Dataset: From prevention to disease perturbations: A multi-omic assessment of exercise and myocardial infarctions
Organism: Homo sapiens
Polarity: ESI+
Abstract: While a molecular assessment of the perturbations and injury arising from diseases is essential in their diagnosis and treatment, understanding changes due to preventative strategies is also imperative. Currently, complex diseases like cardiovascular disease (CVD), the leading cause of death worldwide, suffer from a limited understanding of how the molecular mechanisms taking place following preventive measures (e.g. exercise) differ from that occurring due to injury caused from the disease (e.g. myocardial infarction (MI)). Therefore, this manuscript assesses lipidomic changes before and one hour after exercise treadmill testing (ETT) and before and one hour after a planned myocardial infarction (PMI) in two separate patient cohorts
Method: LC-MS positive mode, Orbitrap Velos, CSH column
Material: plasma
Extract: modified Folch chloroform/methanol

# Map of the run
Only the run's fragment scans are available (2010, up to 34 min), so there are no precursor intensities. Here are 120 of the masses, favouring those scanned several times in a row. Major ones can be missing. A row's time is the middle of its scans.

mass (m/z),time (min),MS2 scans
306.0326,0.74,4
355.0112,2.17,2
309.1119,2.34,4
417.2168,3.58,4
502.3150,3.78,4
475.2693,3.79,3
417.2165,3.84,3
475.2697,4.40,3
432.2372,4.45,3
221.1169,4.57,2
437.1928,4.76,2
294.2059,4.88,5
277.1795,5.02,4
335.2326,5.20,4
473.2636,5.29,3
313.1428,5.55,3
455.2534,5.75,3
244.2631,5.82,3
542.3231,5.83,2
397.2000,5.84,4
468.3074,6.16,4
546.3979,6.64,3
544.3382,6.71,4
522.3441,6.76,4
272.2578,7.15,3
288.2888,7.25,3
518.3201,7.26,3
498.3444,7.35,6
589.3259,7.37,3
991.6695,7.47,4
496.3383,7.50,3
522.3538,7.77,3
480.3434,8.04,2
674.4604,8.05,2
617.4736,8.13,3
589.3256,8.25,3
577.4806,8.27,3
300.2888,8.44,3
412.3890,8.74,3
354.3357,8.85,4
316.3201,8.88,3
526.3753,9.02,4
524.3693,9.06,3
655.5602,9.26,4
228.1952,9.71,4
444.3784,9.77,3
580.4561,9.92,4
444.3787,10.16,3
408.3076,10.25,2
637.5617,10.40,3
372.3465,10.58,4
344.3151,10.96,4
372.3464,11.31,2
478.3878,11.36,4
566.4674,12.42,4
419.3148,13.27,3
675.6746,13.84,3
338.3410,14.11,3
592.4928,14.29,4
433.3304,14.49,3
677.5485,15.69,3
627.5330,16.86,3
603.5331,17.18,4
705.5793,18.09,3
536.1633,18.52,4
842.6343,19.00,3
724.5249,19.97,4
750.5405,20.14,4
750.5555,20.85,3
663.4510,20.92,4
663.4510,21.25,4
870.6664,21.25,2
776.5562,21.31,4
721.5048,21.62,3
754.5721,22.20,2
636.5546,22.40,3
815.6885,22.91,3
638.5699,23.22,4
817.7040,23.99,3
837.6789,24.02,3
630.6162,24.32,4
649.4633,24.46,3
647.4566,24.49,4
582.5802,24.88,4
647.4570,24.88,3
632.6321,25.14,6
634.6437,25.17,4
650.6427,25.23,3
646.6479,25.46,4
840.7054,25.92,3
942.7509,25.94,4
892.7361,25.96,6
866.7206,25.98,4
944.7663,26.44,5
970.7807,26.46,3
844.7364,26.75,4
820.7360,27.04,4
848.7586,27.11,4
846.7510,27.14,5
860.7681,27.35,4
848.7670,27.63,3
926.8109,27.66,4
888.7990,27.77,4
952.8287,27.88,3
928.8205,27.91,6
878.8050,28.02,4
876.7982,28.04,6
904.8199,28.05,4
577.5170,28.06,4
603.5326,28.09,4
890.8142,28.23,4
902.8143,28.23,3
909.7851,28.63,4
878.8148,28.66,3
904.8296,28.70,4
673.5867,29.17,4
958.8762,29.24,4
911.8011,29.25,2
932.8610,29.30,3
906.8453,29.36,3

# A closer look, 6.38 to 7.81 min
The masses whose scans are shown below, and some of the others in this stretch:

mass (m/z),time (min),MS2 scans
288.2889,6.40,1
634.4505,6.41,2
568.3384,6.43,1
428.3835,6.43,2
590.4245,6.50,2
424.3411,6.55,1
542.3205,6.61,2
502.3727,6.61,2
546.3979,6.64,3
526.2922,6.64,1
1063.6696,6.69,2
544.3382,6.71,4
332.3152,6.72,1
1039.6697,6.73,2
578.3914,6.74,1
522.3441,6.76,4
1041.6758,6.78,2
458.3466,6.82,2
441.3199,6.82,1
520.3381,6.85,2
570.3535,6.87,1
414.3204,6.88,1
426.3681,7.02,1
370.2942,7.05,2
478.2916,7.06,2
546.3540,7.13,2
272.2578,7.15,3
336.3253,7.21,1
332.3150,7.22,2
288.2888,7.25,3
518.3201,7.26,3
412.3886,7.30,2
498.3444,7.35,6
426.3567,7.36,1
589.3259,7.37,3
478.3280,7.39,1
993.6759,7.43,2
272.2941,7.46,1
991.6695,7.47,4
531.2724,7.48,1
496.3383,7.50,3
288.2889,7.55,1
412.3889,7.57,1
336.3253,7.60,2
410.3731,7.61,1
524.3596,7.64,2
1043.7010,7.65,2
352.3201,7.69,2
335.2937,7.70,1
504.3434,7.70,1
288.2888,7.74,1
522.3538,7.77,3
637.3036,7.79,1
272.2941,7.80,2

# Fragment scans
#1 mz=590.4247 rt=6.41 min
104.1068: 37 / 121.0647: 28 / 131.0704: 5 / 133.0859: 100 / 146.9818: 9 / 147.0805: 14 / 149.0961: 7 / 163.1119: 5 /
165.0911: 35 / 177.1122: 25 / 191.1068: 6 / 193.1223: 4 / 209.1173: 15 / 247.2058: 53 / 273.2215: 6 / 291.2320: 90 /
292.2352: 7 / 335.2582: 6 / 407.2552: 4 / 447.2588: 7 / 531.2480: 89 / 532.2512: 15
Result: The ion is C31H60NO9+. Likely class: Phenol ethers.
Fragment ions: m/z 121.0647 C8H9O+; m/z 131.0704 C6H11O3+; m/z 147.0805 C10H11O+; m/z 149.0961 C10H13O+; m/z 163.1119 C11H15O+; m/z 165.0911 C10H13O2+; m/z 191.1068 C12H15O2+; m/z 209.1173 C12H17O3+; m/z 247.2058 C17H27O+; m/z 273.2215 C19H29O+; m/z 291.2320 C19H31O2+; m/z 447.2588 C22H39O9+

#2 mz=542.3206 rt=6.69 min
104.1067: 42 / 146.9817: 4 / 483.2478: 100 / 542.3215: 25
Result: Ion C26H50NNaO7P+, likely [M+Na]+ of C26H50NO7P; structure open. Likely class: Glycerophospholipids.
Fragment ions: m/z 104.1067 C5H14NO+; m/z 483.2478 C23H41NaO7P+ loss of C3H9N; m/z 542.3215 C26H50NNaO7P+ precursor

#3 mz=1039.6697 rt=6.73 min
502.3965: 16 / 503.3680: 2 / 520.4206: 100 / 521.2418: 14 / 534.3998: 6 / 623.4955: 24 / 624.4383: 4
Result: Ion formula probably C52H101N2O14P2+. A better scan would help confirm this. Some main peaks are unassigned, so the spectrum may be mixed.

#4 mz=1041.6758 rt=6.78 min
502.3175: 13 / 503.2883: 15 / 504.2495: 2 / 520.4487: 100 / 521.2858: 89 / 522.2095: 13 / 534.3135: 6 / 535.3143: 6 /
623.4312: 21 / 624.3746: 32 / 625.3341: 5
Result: Ion formula probably C52H101N2O14P2+. What was isolated is the M+2 isotope of that ion.

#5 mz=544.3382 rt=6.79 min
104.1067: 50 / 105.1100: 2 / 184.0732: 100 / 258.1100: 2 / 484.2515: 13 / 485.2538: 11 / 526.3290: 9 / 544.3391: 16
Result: lysophosphatidylcholine; LPC 20:4; C28H50NO7P; [M+H]+. The chain is known only by its carbons and double bonds.
Fragment ions: m/z 104.1067 C5H14NO+; m/z 184.0732 C5H15NO4P+; m/z 526.3290 C28H49NO6P+ loss of H2O; m/z 544.3391 C28H51NO7P+ precursor

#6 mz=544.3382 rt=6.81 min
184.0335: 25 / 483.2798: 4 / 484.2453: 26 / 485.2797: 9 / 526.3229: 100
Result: Ion formula probably C28H51NO7P+. A better scan would help confirm this.

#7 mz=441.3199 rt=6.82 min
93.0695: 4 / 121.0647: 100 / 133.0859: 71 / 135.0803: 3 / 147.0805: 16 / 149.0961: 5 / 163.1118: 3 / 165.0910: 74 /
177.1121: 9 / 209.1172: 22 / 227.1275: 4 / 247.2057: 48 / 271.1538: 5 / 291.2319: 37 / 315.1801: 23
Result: [M+H]+ of C25H44O6; a weak lead is CCCCCCCCCc1ccc(OCCOCCOCCOCCOCCO)cc1 or something close to it. Likely class: Phenol ethers.
Possible structures for C25H44O6 [M+H]+ (probability): CCCCCCCCCc1ccc(OCCOCCOCCOCCOCCO)cc1, p=21%; CCCCCCC(C)(C)c1ccc(OCCOCCOCCOCCOCCO)cc1, p=9%; CCC(C)CCC(CC)c1ccc(OCCOCCOCCOCCOCCO)cc1, p=4%; none of these, p=66%
Fragment ions: m/z 121.0647 C8H9O+; m/z 147.0805 C10H11O+; m/z 149.0961 C10H13O+; m/z 165.0910 C10H13O2+; m/z 209.1172 C12H17O3+; m/z 227.1275 C12H19O4+; m/z 247.2057 C17H27O+; m/z 271.1538 C14H23O5+; m/z 291.2319 C19H31O2+; m/z 315.1801 C16H27O6+

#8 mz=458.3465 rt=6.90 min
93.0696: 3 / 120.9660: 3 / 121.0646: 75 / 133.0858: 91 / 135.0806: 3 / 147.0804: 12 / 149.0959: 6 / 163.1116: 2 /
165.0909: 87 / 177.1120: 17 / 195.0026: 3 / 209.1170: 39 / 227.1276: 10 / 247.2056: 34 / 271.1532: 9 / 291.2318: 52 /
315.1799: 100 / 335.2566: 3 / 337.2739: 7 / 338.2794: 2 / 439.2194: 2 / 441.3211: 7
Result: Comes out with scan 7, and the two masses fit one molecule, C25H44O6, as [M+H]+ there and [M+NH4]+ here. So this ion is probably C25H48NO6+.
Possible structures for C25H44O6 [M+NH4]+ (probability): CCCCCCC(C)(C)c1ccc(OCCOCCOCCOCCOCCO)cc1, p=43%; CCCCCCCCCc1ccc(OCCOCCOCCOCCOCCO)cc1, p=11%; CCCCCC(C)(CC)c1ccc(OCCOCCOCCOCCOCCO)cc1, p=4%; CCC(C)CCC(CC)c1ccc(OCCOCCOCCOCCOCCO)cc1, p=4%; none of these, p=38%
Fragment ions: m/z 121.0646 C8H9O+; m/z 147.0804 C10H11O+; m/z 149.0959 C10H13O+; m/z 165.0909 C10H13O2+; m/z 209.1170 C12H17O3+; m/z 227.1276 C12H19O4+; m/z 247.2056 C17H27O+; m/z 271.1532 C14H23O5+; m/z 315.1799 C16H27O6+; m/z 337.2739 C21H37O3+; m/z 441.3211 C25H45O6+ loss of NH3

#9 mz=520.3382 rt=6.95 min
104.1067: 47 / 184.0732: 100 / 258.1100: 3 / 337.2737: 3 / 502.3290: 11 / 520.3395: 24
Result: Lipid: LPC 18:2 (C26H50NO7P, [M+H]+).
Fragment ions: m/z 104.1067 C5H14NO+; m/z 184.0732 C5H15NO4P+; m/z 502.3290 C26H49NO6P+ loss of H2O; m/z 520.3395 C26H51NO7P+ precursor

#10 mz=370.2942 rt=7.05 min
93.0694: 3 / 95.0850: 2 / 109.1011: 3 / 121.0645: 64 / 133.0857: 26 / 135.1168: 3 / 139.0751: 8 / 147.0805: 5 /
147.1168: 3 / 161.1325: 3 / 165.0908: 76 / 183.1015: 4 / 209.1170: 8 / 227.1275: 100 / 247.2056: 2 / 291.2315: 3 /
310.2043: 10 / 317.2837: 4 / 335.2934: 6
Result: Ion C21H40NO4+, likely [M+NH4]+ of C21H36O4; structure open. Likely class: Phenol ethers.
Possible structures for C21H36O4 [M+NH4]+ (probability): CCCCCCC(C)(C)c1ccc(OCCOCCOCCO)cc1, p=29%; none of these, p=71%
Fragment ions: m/z 121.0645 C8H9O+; m/z 139.0751 C8H11O2+; m/z 147.0805 C10H11O+; m/z 165.0908 C10H13O2+; m/z 183.1015 C10H15O3+; m/z 227.1275 C12H19O4+

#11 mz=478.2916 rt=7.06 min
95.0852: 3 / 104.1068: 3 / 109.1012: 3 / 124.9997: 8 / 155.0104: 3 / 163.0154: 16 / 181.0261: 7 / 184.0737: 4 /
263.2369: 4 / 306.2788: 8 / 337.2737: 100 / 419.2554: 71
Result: Lipid: LPE 18:2 (C23H44NO7P, [M+H]+).
Fragment ions: m/z 163.0154 C5H8O4P+; m/z 181.0261 C5H10O5P+; m/z 306.2788 C20H36NO+; m/z 337.2737 C21H37O3+; m/z 419.2554 C21H40O6P+ loss of C2H5NO

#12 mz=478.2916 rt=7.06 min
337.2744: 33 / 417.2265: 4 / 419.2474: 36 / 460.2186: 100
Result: lysophosphatidylethanolamine; LPE 18:2; C23H44NO7P; [M+H]+.
Fragment ions: m/z 337.2744 C21H37O3+

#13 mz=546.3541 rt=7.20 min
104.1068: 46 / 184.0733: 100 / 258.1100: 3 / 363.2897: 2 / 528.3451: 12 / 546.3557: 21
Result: Level 3: LPC 20:3 | C28H52NO7P | [M+H]+.
Fragment ions: m/z 104.1068 C5H14NO+; m/z 184.0733 C5H15NO4P+; m/z 528.3451 C28H51NO6P+ loss of H2O; m/z 546.3557 C28H53NO7P+ precursor

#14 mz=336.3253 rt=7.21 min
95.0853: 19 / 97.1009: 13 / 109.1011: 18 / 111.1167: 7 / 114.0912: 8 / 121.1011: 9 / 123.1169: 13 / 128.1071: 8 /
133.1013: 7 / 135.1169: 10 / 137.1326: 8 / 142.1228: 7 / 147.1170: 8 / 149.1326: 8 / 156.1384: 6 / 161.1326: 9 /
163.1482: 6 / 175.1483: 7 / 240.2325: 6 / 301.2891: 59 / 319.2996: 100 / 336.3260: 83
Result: The ion is C22H42NO+.
Fragment ions: m/z 95.0853 C7H11+; m/z 97.1009 C7H13+; m/z 109.1011 C8H13+; m/z 111.1167 C8H15+; m/z 114.0912 C6H12NO+; m/z 121.1011 C9H13+; m/z 123.1169 C9H15+; m/z 128.1071 C7H14NO+; m/z 133.1013 C10H13+; m/z 135.1169 C10H15+; m/z 137.1326 C10H17+; m/z 142.1228 C8H16NO+; m/z 147.1170 C11H15+; m/z 149.1326 C11H17+; m/z 156.1384 C9H18NO+; m/z 161.1326 C12H17+; m/z 163.1482 C12H19+; m/z 175.1483 C13H19+; m/z 240.2325 C15H30NO+ loss of C7H12; m/z 301.2891 C22H37+ loss of H2O + NH3; m/z 319.2996 C22H39O+ loss of NH3; m/z 336.3260 C22H42NO+ precursor

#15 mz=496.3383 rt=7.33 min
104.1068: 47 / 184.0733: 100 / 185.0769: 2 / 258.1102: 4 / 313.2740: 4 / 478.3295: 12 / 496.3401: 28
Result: Level 3: LPC 16:0 | C24H50NO7P | [M+H]+.
Fragment ions: m/z 104.1068 C5H14NO+; m/z 184.0733 C5H15NO4P+; m/z 313.2740 C19H37O3+; m/z 478.3295 C24H49NO6P+ loss of H2O; m/z 496.3401 C24H51NO7P+ precursor

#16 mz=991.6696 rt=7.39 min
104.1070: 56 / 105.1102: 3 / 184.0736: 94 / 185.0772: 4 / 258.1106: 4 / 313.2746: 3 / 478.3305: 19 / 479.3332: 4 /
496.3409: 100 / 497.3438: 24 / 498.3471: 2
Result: Elutes with scan 15, and together they fit one molecule, C24H50NO7P, as [M+H]+ there and [2M+H]+ here. So this ion is probably C48H101N2O14P2+.
Fragment ions: m/z 104.1070 C5H14NO+; m/z 184.0736 C5H15NO4P+

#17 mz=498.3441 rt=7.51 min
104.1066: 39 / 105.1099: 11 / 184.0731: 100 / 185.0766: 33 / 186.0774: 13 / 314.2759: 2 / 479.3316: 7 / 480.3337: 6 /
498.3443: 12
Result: Ion formula probably C24H51NO7P+. What was isolated is the M+2 isotope of that ion.

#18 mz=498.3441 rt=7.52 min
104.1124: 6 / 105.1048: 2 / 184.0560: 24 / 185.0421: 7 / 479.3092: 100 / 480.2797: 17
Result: Ion formula probably C24H51NO7P+. What was isolated is the M+2 isotope of that ion.

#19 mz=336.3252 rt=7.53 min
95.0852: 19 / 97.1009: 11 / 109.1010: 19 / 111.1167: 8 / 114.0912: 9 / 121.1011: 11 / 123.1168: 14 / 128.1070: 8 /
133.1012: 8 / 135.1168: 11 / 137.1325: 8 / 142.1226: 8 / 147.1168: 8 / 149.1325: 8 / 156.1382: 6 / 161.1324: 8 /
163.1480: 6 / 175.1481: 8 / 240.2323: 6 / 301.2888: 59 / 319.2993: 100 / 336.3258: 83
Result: The ion is C22H42NO+.
Fragment ions: m/z 95.0852 C7H11+; m/z 97.1009 C7H13+; m/z 109.1010 C8H13+; m/z 111.1167 C8H15+; m/z 114.0912 C6H12NO+; m/z 121.1011 C9H13+; m/z 123.1168 C9H15+; m/z 128.1070 C7H14NO+; m/z 133.1012 C10H13+; m/z 135.1168 C10H15+; m/z 137.1325 C10H17+; m/z 142.1226 C8H16NO+; m/z 147.1168 C11H15+; m/z 149.1325 C11H17+; m/z 156.1382 C9H18NO+; m/z 161.1324 C12H17+; m/z 163.1480 C12H19+; m/z 175.1481 C13H19+; m/z 240.2323 C15H30NO+ loss of C7H12; m/z 301.2888 C22H37+ loss of H2O + NH3; m/z 319.2993 C22H39O+ loss of NH3; m/z 336.3258 C22H42NO+ precursor

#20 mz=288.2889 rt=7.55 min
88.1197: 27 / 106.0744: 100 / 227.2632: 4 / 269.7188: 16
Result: The ion is C17H38NO2+.

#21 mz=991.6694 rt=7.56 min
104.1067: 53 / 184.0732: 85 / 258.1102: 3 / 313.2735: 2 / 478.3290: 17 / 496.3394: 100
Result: This mass peaks at the same time as that of scan 15, and together they fit one molecule, C24H50NO7P, as [M+H]+ there and [2M+H]+ here. The ion is then C48H101N2O14P2+.
Fragment ions: m/z 104.1067 C5H14NO+; m/z 184.0732 C5H15NO4P+; m/z 496.3394 C24H51NO7P+

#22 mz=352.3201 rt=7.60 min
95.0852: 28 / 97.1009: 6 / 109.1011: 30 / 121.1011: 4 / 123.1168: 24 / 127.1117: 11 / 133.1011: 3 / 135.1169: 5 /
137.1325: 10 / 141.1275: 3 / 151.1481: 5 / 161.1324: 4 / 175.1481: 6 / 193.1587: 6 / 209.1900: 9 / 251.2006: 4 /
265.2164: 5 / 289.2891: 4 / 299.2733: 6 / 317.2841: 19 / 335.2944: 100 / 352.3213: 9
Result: The ion is C22H42NO2+.
Fragment ions: m/z 95.0852 C7H11+; m/z 97.1009 C7H13+; m/z 109.1011 C8H13+; m/z 121.1011 C9H13+; m/z 123.1168 C9H15+; m/z 127.1117 C8H15O+; m/z 135.1169 C10H15+; m/z 137.1325 C10H17+; m/z 151.1481 C11H19+; m/z 175.1481 C13H19+; m/z 193.1587 C13H21O+; m/z 209.1900 C14H25O+; m/z 265.2164 C17H29O2+ loss of C5H13N; m/z 289.2891 C21H37+ loss of CH5NO2; m/z 299.2733 C22H35+ loss of 2 H2O + NH3; m/z 317.2841 C22H37O+ loss of H2O + NH3; m/z 335.2944 C22H39O2+ loss of NH3; m/z 352.3213 C22H42NO2+ precursor

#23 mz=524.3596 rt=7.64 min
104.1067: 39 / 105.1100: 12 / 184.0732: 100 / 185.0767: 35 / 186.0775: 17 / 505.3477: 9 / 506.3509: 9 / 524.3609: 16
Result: Ion formula probably C26H53NO7P+. What was isolated is the M+2 isotope of that ion.

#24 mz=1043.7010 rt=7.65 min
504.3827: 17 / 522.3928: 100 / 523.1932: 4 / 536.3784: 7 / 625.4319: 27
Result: The ion is C52H105N2O14P2+. A better scan would help confirm this. Some main peaks are unassigned, so the spectrum may be mixed.

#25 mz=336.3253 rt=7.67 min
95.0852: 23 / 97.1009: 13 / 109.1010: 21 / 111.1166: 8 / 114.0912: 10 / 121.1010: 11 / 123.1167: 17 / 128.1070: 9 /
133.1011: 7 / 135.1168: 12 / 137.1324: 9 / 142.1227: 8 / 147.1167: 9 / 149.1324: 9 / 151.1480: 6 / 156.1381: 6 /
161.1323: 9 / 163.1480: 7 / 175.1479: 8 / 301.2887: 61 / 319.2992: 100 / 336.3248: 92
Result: The ion is C22H42NO+.
Fragment ions: m/z 95.0852 C7H11+; m/z 97.1009 C7H13+; m/z 109.1010 C8H13+; m/z 111.1166 C8H15+; m/z 114.0912 C6H12NO+; m/z 121.1010 C9H13+; m/z 123.1167 C9H15+; m/z 128.1070 C7H14NO+; m/z 133.1011 C10H13+; m/z 135.1168 C10H15+; m/z 137.1324 C10H17+; m/z 142.1227 C8H16NO+; m/z 147.1167 C11H15+; m/z 149.1324 C11H17+; m/z 151.1480 C11H19+; m/z 156.1381 C9H18NO+; m/z 161.1323 C12H17+; m/z 163.1480 C12H19+; m/z 175.1479 C13H19+; m/z 301.2887 C22H37+ loss of H2O + NH3; m/z 319.2992 C22H39O+ loss of NH3; m/z 336.3248 C22H42NO+ precursor

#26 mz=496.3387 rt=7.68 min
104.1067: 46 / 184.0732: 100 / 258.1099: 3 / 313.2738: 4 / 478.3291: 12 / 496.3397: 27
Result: lysophosphatidylcholine; LPC 16:0; C24H50NO7P; [M+H]+.
Fragment ions: m/z 104.1067 C5H14NO+; m/z 184.0732 C5H15NO4P+; m/z 313.2738 C19H37O3+; m/z 478.3291 C24H49NO6P+ loss of H2O; m/z 496.3397 C24H51NO7P+ precursor

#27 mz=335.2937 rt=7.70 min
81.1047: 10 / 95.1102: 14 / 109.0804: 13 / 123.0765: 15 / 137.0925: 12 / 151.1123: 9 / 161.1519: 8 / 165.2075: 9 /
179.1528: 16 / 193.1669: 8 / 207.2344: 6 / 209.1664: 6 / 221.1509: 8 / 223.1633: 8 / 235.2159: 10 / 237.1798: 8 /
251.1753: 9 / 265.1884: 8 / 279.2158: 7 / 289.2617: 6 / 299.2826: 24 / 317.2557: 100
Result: The ion is C22H39O2+. A better scan would help confirm this. Some main peaks are unassigned, so the spectrum may be mixed.

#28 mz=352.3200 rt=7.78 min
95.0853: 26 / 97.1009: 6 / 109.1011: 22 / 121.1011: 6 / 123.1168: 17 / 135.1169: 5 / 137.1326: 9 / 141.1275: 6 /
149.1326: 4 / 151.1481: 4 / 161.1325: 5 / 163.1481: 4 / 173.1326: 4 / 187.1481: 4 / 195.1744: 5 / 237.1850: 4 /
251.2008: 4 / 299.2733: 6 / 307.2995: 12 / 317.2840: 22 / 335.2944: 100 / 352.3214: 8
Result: The ion is C22H42NO2+.
Fragment ions: m/z 95.0853 C7H11+; m/z 97.1009 C7H13+; m/z 109.1011 C8H13+; m/z 121.1011 C9H13+; m/z 123.1168 C9H15+; m/z 135.1169 C10H15+; m/z 137.1326 C10H17+; m/z 141.1275 C9H17O+; m/z 149.1326 C11H17+; m/z 151.1481 C11H19+; m/z 161.1325 C12H17+; m/z 195.1744 C13H23O+; m/z 237.1850 C15H25O2+; m/z 251.2008 C16H27O2+; m/z 299.2733 C22H35+ loss of 2 H2O + NH3; m/z 307.2995 C21H39O+ loss of CH3NO; m/z 317.2840 C22H37O+ loss of H2O + NH3; m/z 335.2944 C22H39O2+ loss of NH3; m/z 352.3214 C22H42NO2+ precursor

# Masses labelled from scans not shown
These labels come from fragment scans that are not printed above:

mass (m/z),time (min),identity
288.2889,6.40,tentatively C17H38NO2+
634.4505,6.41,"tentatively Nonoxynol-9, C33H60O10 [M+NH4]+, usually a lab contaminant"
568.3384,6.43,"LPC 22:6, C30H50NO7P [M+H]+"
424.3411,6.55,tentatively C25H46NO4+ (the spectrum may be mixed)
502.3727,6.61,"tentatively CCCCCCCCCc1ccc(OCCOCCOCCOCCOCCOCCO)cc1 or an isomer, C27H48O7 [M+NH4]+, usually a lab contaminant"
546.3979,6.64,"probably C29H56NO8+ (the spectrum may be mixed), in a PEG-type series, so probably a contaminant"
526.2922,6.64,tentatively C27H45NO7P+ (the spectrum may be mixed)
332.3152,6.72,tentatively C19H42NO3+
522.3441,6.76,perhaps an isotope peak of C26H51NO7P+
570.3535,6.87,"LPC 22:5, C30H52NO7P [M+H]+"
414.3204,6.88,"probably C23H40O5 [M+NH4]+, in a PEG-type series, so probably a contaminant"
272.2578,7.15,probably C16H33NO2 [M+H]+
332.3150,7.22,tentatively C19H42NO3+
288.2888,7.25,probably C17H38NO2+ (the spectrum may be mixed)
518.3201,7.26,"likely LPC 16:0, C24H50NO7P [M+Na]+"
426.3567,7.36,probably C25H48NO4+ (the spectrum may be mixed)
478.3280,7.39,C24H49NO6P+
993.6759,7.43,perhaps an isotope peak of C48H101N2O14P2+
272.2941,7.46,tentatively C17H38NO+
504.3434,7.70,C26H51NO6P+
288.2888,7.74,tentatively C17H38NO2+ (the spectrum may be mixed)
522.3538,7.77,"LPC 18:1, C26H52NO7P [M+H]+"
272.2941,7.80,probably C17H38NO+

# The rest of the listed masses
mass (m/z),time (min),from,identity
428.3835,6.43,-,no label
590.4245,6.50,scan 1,"C31H60NO9+, in a PEG-type series, so probably a contaminant"
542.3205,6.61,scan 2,probably C26H50NO7P [M+Na]+
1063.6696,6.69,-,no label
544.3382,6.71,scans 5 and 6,"LPC 20:4, C28H50NO7P [M+H]+"
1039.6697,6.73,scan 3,tentatively C52H101N2O14P2+ (the spectrum may be mixed)
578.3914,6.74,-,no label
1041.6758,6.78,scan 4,perhaps an isotope peak of C52H101N2O14P2+
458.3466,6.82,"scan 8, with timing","probably [M+NH4]+ of the molecule that gives 441.3199 (tentatively CCCCCCCCCc1ccc(OCCOCCOCCOCCOCCO)cc1 or an isomer), usually a lab contaminant"
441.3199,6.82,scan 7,"tentatively CCCCCCCCCc1ccc(OCCOCCOCCOCCOCCO)cc1 or an isomer, C25H44O6 [M+H]+, usually a lab contaminant"
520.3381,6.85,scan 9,"LPC 18:2, C26H50NO7P [M+H]+"
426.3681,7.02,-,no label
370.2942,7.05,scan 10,"probably C21H36O4 [M+NH4]+, in a PEG-type series, so probably a contaminant"
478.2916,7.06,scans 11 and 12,"LPE 18:2, C23H44NO7P [M+H]+"
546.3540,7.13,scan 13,"LPC 20:3, C28H52NO7P [M+H]+"
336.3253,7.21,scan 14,C22H42NO+
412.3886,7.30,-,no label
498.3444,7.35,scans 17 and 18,perhaps an isotope peak of C24H51NO7P+
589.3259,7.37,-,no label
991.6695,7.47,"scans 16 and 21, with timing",probably [2M+H]+ of the molecule that gives 496.3383 (LPC 16:0)
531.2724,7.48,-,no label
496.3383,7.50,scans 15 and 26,"LPC 16:0, C24H50NO7P [M+H]+"
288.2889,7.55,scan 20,probably C17H38NO2+
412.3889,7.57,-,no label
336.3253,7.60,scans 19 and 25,C22H42NO+
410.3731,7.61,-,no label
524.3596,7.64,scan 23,perhaps an isotope peak of C26H53NO7P+
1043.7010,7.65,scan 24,probably C52H105N2O14P2+ (the spectrum may be mixed)
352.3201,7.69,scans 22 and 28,C22H42NO2+
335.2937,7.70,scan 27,probably C22H39O2+ (the spectrum may be mixed)
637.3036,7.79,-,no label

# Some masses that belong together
- At 6.82 min, 2 masses probably come from one molecule, tentatively CCCCCCCCCc1ccc(OCCOCCOCCOCCOCCO)cc1 or an isomer (C25H44O6), usually a lab contaminant: 441.3199 [M+H]+ and 458.3466 [M+NH4]+.
- At 7.50 min, 2 masses probably come from one molecule, LPC 16:0 (C24H50NO7P): 496.3383 [M+H]+ and 991.6695 [2M+H]+.